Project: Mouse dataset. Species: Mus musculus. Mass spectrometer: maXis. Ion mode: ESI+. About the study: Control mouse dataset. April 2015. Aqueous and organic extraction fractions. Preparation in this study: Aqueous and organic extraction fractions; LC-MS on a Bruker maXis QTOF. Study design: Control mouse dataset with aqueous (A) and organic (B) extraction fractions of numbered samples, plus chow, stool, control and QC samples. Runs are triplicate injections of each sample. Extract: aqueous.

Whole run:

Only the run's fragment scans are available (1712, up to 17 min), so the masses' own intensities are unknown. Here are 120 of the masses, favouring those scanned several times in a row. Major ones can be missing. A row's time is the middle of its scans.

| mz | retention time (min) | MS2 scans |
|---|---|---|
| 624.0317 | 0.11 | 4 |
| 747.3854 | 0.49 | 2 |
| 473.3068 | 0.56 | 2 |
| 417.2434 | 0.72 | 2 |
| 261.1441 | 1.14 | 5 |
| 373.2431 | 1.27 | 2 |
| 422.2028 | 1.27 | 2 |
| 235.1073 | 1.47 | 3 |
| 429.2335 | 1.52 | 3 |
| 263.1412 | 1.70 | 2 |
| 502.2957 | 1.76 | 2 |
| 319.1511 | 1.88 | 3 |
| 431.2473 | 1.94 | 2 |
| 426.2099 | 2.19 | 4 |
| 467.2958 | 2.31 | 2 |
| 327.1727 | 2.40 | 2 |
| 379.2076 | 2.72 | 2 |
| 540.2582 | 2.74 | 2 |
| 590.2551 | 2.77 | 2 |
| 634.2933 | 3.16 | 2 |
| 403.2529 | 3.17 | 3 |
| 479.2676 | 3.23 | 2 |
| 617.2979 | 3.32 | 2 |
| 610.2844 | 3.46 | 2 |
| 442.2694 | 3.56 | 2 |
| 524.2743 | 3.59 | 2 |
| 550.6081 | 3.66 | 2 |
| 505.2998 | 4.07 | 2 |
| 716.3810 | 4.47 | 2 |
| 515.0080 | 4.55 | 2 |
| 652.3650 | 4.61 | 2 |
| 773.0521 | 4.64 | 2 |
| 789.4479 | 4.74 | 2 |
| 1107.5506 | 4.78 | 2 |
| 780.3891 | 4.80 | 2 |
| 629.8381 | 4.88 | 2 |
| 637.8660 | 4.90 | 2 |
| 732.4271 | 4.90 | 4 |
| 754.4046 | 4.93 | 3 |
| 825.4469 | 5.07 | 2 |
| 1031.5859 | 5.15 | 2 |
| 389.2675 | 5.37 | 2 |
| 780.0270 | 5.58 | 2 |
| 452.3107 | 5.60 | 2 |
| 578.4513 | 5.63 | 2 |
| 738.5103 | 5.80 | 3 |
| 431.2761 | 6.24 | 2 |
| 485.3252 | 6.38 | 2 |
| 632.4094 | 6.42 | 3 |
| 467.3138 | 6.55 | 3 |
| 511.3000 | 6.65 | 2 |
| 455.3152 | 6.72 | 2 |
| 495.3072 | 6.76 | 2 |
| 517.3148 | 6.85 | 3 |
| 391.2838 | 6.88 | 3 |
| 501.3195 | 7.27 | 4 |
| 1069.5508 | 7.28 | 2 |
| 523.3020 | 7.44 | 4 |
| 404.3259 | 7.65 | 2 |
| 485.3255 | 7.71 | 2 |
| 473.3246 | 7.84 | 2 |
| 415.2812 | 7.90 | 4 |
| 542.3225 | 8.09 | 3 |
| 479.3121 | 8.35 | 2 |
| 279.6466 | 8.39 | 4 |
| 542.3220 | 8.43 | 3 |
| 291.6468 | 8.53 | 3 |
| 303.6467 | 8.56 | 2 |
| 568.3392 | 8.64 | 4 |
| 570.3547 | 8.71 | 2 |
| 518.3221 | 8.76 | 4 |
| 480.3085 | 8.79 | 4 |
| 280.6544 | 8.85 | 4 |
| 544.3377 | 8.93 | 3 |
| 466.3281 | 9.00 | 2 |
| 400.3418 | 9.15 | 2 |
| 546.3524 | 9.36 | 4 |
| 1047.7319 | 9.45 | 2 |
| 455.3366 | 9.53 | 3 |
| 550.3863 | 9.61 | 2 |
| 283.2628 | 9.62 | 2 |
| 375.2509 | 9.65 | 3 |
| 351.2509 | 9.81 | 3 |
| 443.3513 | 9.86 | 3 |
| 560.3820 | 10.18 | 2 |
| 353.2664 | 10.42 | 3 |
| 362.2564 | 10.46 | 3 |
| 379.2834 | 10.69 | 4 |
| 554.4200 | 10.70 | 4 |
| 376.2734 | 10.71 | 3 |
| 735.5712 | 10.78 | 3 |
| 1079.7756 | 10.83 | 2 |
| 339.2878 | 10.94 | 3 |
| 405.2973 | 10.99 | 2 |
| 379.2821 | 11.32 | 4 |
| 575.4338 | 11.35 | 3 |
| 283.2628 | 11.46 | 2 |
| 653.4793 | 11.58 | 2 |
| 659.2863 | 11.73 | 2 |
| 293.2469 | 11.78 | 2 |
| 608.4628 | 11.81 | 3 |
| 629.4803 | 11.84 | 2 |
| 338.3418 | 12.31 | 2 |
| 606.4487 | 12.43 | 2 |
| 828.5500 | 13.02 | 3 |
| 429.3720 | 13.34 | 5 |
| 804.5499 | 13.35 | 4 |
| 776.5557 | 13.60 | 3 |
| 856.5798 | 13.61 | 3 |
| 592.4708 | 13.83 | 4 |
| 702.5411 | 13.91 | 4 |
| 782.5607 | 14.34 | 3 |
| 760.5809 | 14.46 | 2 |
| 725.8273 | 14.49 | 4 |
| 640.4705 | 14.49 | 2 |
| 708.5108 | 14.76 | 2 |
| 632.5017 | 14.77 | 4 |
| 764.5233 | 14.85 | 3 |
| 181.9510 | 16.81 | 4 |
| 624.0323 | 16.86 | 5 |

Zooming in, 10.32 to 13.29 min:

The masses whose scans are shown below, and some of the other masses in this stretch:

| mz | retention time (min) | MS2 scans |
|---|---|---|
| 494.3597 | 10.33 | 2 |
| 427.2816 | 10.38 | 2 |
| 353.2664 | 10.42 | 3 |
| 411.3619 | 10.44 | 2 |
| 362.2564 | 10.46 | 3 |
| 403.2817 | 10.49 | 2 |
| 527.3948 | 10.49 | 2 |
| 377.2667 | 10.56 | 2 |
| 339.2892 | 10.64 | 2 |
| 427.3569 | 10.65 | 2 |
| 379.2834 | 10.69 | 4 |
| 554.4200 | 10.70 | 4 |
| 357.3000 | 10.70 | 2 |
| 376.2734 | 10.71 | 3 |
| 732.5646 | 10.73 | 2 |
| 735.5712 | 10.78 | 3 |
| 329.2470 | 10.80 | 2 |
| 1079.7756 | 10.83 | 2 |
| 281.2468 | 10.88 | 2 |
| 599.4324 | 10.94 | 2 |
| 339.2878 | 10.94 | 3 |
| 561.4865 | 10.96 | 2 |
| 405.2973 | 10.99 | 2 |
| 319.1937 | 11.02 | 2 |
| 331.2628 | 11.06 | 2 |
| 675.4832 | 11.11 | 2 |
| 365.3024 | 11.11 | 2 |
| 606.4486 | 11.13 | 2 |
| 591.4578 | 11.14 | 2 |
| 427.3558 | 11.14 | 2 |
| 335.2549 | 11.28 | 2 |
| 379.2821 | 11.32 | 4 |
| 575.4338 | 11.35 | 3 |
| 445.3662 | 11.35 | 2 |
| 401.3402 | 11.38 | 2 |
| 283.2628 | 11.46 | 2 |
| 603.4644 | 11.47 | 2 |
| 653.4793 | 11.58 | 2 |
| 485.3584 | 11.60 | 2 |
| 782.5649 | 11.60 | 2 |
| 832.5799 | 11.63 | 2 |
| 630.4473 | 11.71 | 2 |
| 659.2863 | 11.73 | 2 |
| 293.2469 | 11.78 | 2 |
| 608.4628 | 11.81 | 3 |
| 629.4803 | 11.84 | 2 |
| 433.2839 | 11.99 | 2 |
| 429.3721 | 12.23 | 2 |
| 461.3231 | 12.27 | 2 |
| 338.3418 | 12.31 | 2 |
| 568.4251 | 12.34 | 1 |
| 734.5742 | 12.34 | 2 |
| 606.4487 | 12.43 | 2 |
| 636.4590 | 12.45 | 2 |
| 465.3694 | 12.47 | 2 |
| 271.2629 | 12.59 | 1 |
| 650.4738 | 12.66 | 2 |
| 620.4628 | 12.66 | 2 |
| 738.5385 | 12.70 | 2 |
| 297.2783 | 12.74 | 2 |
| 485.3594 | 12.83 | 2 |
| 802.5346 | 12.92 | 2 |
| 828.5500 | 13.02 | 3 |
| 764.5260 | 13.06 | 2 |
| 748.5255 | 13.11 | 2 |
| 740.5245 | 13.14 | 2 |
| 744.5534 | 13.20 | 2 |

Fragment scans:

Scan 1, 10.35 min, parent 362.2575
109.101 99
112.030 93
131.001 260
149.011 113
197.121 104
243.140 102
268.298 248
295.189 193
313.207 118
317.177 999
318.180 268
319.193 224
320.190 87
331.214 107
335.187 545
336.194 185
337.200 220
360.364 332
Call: Mass differences fit CH5N to 331.214. Low-mass fragments fit 109.101 C8H13+. No formula scored well. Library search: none.

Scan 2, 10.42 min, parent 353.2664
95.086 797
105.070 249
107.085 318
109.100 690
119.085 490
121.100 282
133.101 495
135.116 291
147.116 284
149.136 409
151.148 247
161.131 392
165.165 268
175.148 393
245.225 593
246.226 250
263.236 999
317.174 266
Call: Best ion formula, uncertain: C21H37O4+. The call may need more than this one scan. (p = 0.54).
Annotated peaks:
  95.086 = C7H11+
  105.070 = C8H9+
  107.085 = C8H11+
  109.100 = C8H13+
  119.085 = C9H11+
  133.101 = C10H13+
  135.116 = C10H15+
  147.116 = C11H15+
  151.148 = C11H19+
  175.148 = C13H19+
  245.225 = C18H29+
  263.236 = C18H31O+ loss of C3H6O3

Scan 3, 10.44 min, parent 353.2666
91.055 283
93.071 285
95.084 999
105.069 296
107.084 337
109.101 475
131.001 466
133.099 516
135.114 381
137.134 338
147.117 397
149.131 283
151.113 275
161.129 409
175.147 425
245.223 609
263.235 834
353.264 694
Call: Low-mass fragments fit 151.113 C10H15O+, 147.117 C11H15+, 109.101 C8H13+, 91.055 C7H7+. Often a marker: 91.055 (benzyl or tropylium); isomers are possible. No formula scored well. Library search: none.

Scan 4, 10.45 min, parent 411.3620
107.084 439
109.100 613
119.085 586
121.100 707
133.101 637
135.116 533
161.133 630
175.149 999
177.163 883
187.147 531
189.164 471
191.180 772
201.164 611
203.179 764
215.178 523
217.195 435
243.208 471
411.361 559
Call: Best ion formula, uncertain: C29H47O+. (p = 0.88).
Annotated peaks:
  109.100 = C8H13+
  119.085 = C9H11+
  121.100 = C9H13+
  133.101 = C10H13+
  135.116 = C10H15+
  161.133 = C12H17+
  175.149 = C13H19+
  177.163 = C13H21+
  187.147 = C14H19+
  189.164 = C14H21+
  191.180 = C14H23+
  201.164 = C15H21+
  203.179 = C15H23+
  215.178 = C16H23+
  217.195 = C16H25+
  411.361 = C29H47O+ (precursor)

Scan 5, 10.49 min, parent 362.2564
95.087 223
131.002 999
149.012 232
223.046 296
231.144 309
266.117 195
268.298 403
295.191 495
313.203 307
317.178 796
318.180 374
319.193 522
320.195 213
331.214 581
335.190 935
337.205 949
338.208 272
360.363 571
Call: Mass differences fit CH5N to 331.214. No formula scored well. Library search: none.

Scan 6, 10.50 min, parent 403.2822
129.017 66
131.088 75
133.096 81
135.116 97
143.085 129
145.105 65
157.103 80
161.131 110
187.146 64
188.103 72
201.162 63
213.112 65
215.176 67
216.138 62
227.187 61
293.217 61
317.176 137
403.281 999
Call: Best ion formula, uncertain: C25H39O4+.

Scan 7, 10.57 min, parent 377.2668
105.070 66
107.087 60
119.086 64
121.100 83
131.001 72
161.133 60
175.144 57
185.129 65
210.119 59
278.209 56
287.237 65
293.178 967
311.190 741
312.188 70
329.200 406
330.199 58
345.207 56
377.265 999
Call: Low-mass fragments fit 161.133 C12H17+, 119.086 C9H11+, 105.070 C8H9+. No formula scored well. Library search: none.

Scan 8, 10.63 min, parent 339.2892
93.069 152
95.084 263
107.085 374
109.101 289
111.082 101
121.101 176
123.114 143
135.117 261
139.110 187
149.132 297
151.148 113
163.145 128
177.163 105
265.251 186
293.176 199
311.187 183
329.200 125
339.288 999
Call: Ion formula C21H39O3+; adduct and structure open.

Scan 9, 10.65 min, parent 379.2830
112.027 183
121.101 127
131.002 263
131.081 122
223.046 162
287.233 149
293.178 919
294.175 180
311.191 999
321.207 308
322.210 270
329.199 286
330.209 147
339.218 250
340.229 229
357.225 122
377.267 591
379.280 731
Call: Low-mass fragments fit 131.081 C5H11N2O2+, 121.101 C9H13+. No formula scored well. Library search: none.

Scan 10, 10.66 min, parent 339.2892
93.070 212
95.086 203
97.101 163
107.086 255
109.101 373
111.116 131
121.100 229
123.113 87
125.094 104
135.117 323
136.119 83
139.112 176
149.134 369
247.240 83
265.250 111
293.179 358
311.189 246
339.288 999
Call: Ion formula C21H39O3+; adduct and structure open.

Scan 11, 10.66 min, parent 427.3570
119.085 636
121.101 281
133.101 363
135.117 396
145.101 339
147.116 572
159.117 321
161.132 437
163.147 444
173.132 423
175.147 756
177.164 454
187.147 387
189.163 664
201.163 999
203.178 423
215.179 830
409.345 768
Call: Ion formula C29H47O2+; adduct and structure open. (p = 1.00).
Annotated peaks:
  119.085 = C9H11+
  121.101 = C9H13+
  133.101 = C10H13+
  135.117 = C10H15+
  145.101 = C11H13+
  147.116 = C11H15+
  159.117 = C12H15+
  161.132 = C12H17+
  163.147 = C12H19+
  173.132 = C13H17+
  175.147 = C13H19+
  177.164 = C13H21+
  187.147 = C14H19+
  189.163 = C14H21+
  201.163 = C15H21+
  215.179 = C16H23+
  409.345 = C29H45O+ loss of H2O

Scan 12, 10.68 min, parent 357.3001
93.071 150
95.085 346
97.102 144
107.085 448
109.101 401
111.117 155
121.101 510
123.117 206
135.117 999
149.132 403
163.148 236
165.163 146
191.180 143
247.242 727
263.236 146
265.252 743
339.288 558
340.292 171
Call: [M+H]+ of C21H40O4. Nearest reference: MG 18:1; the fit is partial. The chain is known only by its carbons and double bonds.
Annotated peaks:
  93.071 = C7H9+
  95.085 = C7H11+
  97.102 = C7H13+
  107.085 = C8H11+
  109.101 = C8H13+
  111.117 = C8H15+
  121.101 = C9H13+
  123.117 = C9H15+
  135.117 = C10H15+
  149.132 = C11H17+
  163.148 = C12H19+
  165.163 = C12H21+
  191.180 = C14H23+
  247.242 = C18H31+
  265.252 = C18H33O+ loss of C3H8O3
  339.288 = C21H39O3+ loss of H2O

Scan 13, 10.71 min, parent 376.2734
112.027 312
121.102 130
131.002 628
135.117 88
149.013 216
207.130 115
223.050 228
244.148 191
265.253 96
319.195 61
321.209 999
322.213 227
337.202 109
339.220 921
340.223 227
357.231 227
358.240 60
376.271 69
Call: Low-mass fragments fit 135.117 C10H15+, 121.102 C9H13+. No formula scored well. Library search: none.

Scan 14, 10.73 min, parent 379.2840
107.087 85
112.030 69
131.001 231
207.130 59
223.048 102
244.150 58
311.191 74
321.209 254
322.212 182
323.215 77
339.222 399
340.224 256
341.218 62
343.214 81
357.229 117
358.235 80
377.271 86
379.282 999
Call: Elutes with scan 12, and the two masses fit one molecule, C21H40O4, as [M+H]+ there and [M+Na]+ here. Going by this scan only: Best ion formula, uncertain: C23H39O4+. This scan alone may not settle the call. Some main peaks are unassigned, so the spectrum may be mixed.

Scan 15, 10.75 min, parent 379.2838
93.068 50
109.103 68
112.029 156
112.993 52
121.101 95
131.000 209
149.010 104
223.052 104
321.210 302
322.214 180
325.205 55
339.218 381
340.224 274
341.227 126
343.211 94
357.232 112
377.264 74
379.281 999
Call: Elutes with scan 12, and together they fit one molecule, C21H40O4, as [M+H]+ there and [M+Na]+ here. From this scan alone: Best ion formula, uncertain: C23H39O4+. This scan alone may not settle the call. Some main peaks are unassigned, so the spectrum may be mixed.

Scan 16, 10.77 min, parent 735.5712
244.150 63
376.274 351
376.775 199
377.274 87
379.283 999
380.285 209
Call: Ion formula C42H80NaO8+; adduct and structure open. (p = 0.95) Likely class: Glycerolipids.

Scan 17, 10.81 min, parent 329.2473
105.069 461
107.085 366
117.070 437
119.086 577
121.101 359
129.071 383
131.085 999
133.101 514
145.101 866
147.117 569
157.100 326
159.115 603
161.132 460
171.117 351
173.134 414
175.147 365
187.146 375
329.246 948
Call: Ion formula C22H33O2+; adduct and structure open. (p = 1.00).
Annotated peaks:
  105.069 = C8H9+
  107.085 = C8H11+
  117.070 = C9H9+
  119.086 = C9H11+
  121.101 = C9H13+
  131.085 = C10H11+
  133.101 = C10H13+
  145.101 = C11H13+
  147.117 = C11H15+
  157.100 = C12H13+
  161.132 = C12H17+
  171.117 = C13H15+
  175.147 = C13H19+
  329.246 = C22H33O2+ (precursor)

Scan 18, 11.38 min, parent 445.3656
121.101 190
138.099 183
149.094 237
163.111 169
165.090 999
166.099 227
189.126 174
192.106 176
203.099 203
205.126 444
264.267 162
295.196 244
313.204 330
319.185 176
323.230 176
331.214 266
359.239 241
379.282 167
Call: Best ion formula, uncertain: C29H49O3+. Some main peaks are unassigned, so the spectrum may be mixed.

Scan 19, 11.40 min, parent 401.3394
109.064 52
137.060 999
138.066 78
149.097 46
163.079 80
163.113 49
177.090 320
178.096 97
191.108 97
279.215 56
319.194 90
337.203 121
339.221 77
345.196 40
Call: Best ion formula, uncertain: C27H45O2+. This scan alone may not settle the call. (p = 0.79).
Annotated peaks:
  109.064 = C7H9O+
  137.060 = C8H9O2+
  149.097 = C10H13O+
  177.090 = C11H13O2+
Structure candidates for C27H44O2 [M+H]+, most likely first:
  CC(C)=CCCC(C)CCCC(C)CCCC1(C)CCc2cc(O)cc(C)c2O1 (0.07)
  CC(=CCCC(C)CCCC1(C)CCc2cc(O)cc(C)c2O1)CCCC(C)C (0.03)
  not listed (0.90)

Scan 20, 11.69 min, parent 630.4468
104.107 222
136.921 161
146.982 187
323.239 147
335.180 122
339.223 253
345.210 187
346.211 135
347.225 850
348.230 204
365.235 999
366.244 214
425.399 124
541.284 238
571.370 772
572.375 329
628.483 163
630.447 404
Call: Best ion formula, uncertain: C32H66NNaO7P+.

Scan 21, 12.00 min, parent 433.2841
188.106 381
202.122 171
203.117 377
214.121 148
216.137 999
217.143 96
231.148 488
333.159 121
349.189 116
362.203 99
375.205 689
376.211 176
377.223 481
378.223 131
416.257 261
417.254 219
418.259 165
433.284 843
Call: Likely CCOc1ccc2c(c1)C(C)=CC(C)(C)N2c1cc(OCC)cc2c1NC(C)(C)C=C2C (C28H36N2O2, [M+H]+). (p = 0.72). Likely class: Quinolines and derivatives.
Annotated peaks:
  188.106 = C12H14NO+
  202.122 = C13H16NO+
  203.117 = C12H15N2O+
  214.121 = C14H16NO+
  216.137 = C14H18NO+
  231.148 = C14H19N2O+
  333.159 = C21H21N2O2+
  349.189 = C22H25N2O2+ loss of C6H12
  375.205 = C24H27N2O2+ loss of C4H10
  377.223 = C24H29N2O2+ loss of C4H8
  416.257 = C28H34NO2+ loss of NH3
  417.254 = C27H33N2O2+ loss of CH4
  418.259 = C27H34N2O2+•
  433.284 = C28H37N2O2+ (precursor)
Structure candidates for C28H36N2O2 [M+H]+, most likely first:
  CCOc1ccc2c(c1)C(C)=CC(C)(C)N2c1cc(OCC)cc2c1NC(C)(C)C=C2C (0.72)
  not listed (0.28)

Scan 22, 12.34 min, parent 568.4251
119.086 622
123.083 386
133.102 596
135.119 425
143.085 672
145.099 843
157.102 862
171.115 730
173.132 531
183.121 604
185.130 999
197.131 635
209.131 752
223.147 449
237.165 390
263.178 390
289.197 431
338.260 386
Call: Low-mass fragments fit 173.132 C13H17+, 157.102 C12H13+, 133.102 C10H13+, 119.086 C9H11+. No formula scored well. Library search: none.

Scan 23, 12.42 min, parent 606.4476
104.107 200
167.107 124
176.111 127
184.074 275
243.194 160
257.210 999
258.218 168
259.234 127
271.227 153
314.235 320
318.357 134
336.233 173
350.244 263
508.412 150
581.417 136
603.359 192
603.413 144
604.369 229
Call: Best ion formula, uncertain: C32H65NO7P+. (p = 0.80).
Annotated peaks:
  104.107 = C5H14NO+
  167.107 = C10H15O2+
  184.074 = C5H15NO4P+
  243.194 = C14H27O3+
  257.210 = C15H29O3+
  271.227 = C16H31O3+
  350.244 = C17H37NO4P+
  508.412 = C27H59NO5P+ loss of C5H6O2

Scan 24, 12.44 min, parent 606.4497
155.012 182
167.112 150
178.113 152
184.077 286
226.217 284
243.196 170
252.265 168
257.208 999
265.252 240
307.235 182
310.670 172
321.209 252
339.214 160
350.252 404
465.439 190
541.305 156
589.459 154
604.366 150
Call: Best ion formula, uncertain: C32H65NO7P+.

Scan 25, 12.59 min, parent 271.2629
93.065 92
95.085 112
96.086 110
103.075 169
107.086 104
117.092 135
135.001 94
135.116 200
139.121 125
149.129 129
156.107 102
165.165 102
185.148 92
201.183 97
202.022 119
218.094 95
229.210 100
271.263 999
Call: Ion formula C17H35O2+; adduct and structure open.

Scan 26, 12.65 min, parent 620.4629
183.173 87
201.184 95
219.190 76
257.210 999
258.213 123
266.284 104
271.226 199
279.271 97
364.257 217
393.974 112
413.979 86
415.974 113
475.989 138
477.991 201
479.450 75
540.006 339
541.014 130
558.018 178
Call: Ion C33H67NO7P+, likely [M+H]+ of C33H66NO7P; structure open.

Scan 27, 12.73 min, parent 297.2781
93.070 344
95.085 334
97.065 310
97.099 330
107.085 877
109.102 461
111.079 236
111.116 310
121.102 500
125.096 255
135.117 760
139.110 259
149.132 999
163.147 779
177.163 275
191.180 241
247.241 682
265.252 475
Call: Tentatively the lipid FA 18:1 methyl ester (C19H36O2, [M+H]+). (p = 0.56).
Annotated peaks:
  93.070 = C7H9+
  95.085 = C7H11+
  97.065 = C6H9O+
  107.085 = C8H11+
  109.102 = C8H13+
  111.079 = C7H11O+
  111.116 = C8H15+
  121.102 = C9H13+
  125.096 = C8H13O+
  135.117 = C10H15+
  149.132 = C11H17+
  163.147 = C12H19+
  247.241 = C18H31+
  265.252 = C18H33O+ loss of CH4O

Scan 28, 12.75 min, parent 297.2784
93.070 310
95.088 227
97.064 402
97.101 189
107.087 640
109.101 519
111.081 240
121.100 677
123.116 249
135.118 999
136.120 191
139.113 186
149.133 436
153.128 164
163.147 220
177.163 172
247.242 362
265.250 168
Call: Tentatively the lipid FA 18:1 methyl ester (C19H36O2, [M+H]+). (p = 0.56).
Annotated peaks:
  93.070 = C7H9+
  97.064 = C6H9O+
  97.101 = C7H13+
  107.087 = C8H11+
  109.101 = C8H13+
  111.081 = C7H11O+
  121.100 = C9H13+
  123.116 = C9H15+
  135.118 = C10H15+
  139.113 = C9H15O+
  149.133 = C11H17+
  153.128 = C10H17O+
  163.147 = C12H19+
  247.242 = C18H31+

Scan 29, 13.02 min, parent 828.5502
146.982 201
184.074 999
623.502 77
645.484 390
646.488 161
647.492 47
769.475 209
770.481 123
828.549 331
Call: Best ion formula, uncertain: C46H80NNaO8P+. (p = 0.89).
Annotated peaks:
  146.982 = C2H5NaO4P+
  769.475 = C43H71NaO8P+ loss of C3H9N
  770.481 = C43H72NaO8P+•
  828.549 = C46H80NNaO8P+ (precursor)

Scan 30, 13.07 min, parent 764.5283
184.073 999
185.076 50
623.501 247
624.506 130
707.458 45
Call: Likely the lipid PE 38:6 (C43H74NO8P, [M+H]+). (p = 0.90).
Annotated peaks:
  184.073 = C5H15NO4P+

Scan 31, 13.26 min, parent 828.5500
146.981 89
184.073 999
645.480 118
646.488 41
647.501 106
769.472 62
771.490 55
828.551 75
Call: Best ion formula, uncertain: C46H80NNaO8P+. (p = 0.89).
Annotated peaks:
  146.981 = C2H5NaO4P+
  769.472 = C43H71NaO8P+ loss of C3H9N
  771.490 = C43H73NaO8P+ loss of C3H7N
  828.551 = C46H80NNaO8P+ (precursor)

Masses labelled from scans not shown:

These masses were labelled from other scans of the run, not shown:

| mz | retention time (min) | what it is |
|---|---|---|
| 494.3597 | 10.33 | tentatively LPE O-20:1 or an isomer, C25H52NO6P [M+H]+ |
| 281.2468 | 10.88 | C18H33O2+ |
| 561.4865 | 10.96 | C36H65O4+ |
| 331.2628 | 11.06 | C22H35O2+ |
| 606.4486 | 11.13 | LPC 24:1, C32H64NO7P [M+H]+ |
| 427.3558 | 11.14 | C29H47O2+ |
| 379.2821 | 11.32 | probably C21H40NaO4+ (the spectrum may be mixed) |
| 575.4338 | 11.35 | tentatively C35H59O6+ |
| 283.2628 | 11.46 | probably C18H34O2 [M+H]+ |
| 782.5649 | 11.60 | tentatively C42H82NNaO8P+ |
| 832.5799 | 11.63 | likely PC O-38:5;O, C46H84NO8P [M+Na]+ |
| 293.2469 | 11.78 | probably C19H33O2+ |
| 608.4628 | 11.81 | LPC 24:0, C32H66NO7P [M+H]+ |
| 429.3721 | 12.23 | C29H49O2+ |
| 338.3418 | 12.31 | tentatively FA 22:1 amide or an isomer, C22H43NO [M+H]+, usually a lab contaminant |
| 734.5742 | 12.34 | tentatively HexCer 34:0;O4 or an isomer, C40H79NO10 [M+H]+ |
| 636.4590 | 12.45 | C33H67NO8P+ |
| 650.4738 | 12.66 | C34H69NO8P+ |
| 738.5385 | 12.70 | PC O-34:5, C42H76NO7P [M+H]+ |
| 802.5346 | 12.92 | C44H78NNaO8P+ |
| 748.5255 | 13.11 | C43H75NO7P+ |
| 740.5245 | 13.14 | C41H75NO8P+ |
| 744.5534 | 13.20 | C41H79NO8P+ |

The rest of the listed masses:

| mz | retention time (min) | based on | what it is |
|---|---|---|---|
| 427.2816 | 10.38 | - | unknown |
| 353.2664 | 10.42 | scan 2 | tentatively C21H37O4+ |
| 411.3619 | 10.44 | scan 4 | tentatively C29H47O+ |
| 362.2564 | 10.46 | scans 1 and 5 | unknown |
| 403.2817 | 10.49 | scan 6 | tentatively C25H39O4+ |
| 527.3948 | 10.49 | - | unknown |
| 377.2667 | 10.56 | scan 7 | unknown |
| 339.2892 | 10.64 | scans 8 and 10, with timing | probably [M+H-H2O]+ of the molecule that gives 357.3000 (tentatively MG 18:1 or an isomer) |
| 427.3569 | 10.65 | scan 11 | C29H47O2+ |
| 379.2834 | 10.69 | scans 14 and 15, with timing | tentatively C23H39O4+ (the spectrum may be mixed), though it may just be [M+Na]+ of the molecule that gives 357.3000 (tentatively MG 18:1 or an isomer) |
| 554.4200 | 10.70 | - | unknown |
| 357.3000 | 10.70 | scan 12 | tentatively MG 18:1 or an isomer, C21H40O4 [M+H]+ |
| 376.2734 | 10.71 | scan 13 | unknown |
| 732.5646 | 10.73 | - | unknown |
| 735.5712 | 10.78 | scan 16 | C42H80NaO8+ |
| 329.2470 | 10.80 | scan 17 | C22H33O2+ |
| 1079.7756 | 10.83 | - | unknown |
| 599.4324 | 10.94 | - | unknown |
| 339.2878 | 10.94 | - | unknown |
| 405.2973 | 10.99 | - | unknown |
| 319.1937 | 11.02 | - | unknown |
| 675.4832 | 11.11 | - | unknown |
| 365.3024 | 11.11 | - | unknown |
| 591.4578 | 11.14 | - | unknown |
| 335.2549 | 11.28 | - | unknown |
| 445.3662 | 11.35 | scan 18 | tentatively C29H49O3+ (the spectrum may be mixed) |
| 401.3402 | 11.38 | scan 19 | tentatively C27H45O2+ |
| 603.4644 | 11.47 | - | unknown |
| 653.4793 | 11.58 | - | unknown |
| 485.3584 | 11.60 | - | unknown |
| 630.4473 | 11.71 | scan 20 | tentatively C32H66NNaO7P+ |
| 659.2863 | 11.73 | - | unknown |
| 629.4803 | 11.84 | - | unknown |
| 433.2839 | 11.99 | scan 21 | likely CCOc1ccc2c(c1)C(C)=CC(C)(C)N2c1cc(OCC)cc2c1NC(C)(C)C=C2C, C28H36N2O2 [M+H]+, usually a lab contaminant |
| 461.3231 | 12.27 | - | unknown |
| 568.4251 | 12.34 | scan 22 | unknown |
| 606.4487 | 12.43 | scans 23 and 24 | tentatively C32H65NO7P+ |
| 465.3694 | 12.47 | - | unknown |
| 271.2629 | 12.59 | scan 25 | probably C17H35O2+ |
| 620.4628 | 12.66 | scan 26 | probably C33H66NO7P [M+H]+ |
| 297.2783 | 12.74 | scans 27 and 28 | tentatively FA 18:1 methyl ester, C19H36O2 [M+H]+ |
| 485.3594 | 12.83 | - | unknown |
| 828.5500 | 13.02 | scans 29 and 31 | tentatively C46H80NNaO8P+ |
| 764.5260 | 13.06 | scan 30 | likely PE 38:6, C43H74NO8P [M+H]+ |

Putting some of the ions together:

- At 10.70 min, 2 masses probably come from one molecule, tentatively MG 18:1 or an isomer (C21H40O4): 357.3000 [M+H]+ and 339.2892 [M+H-H2O]+.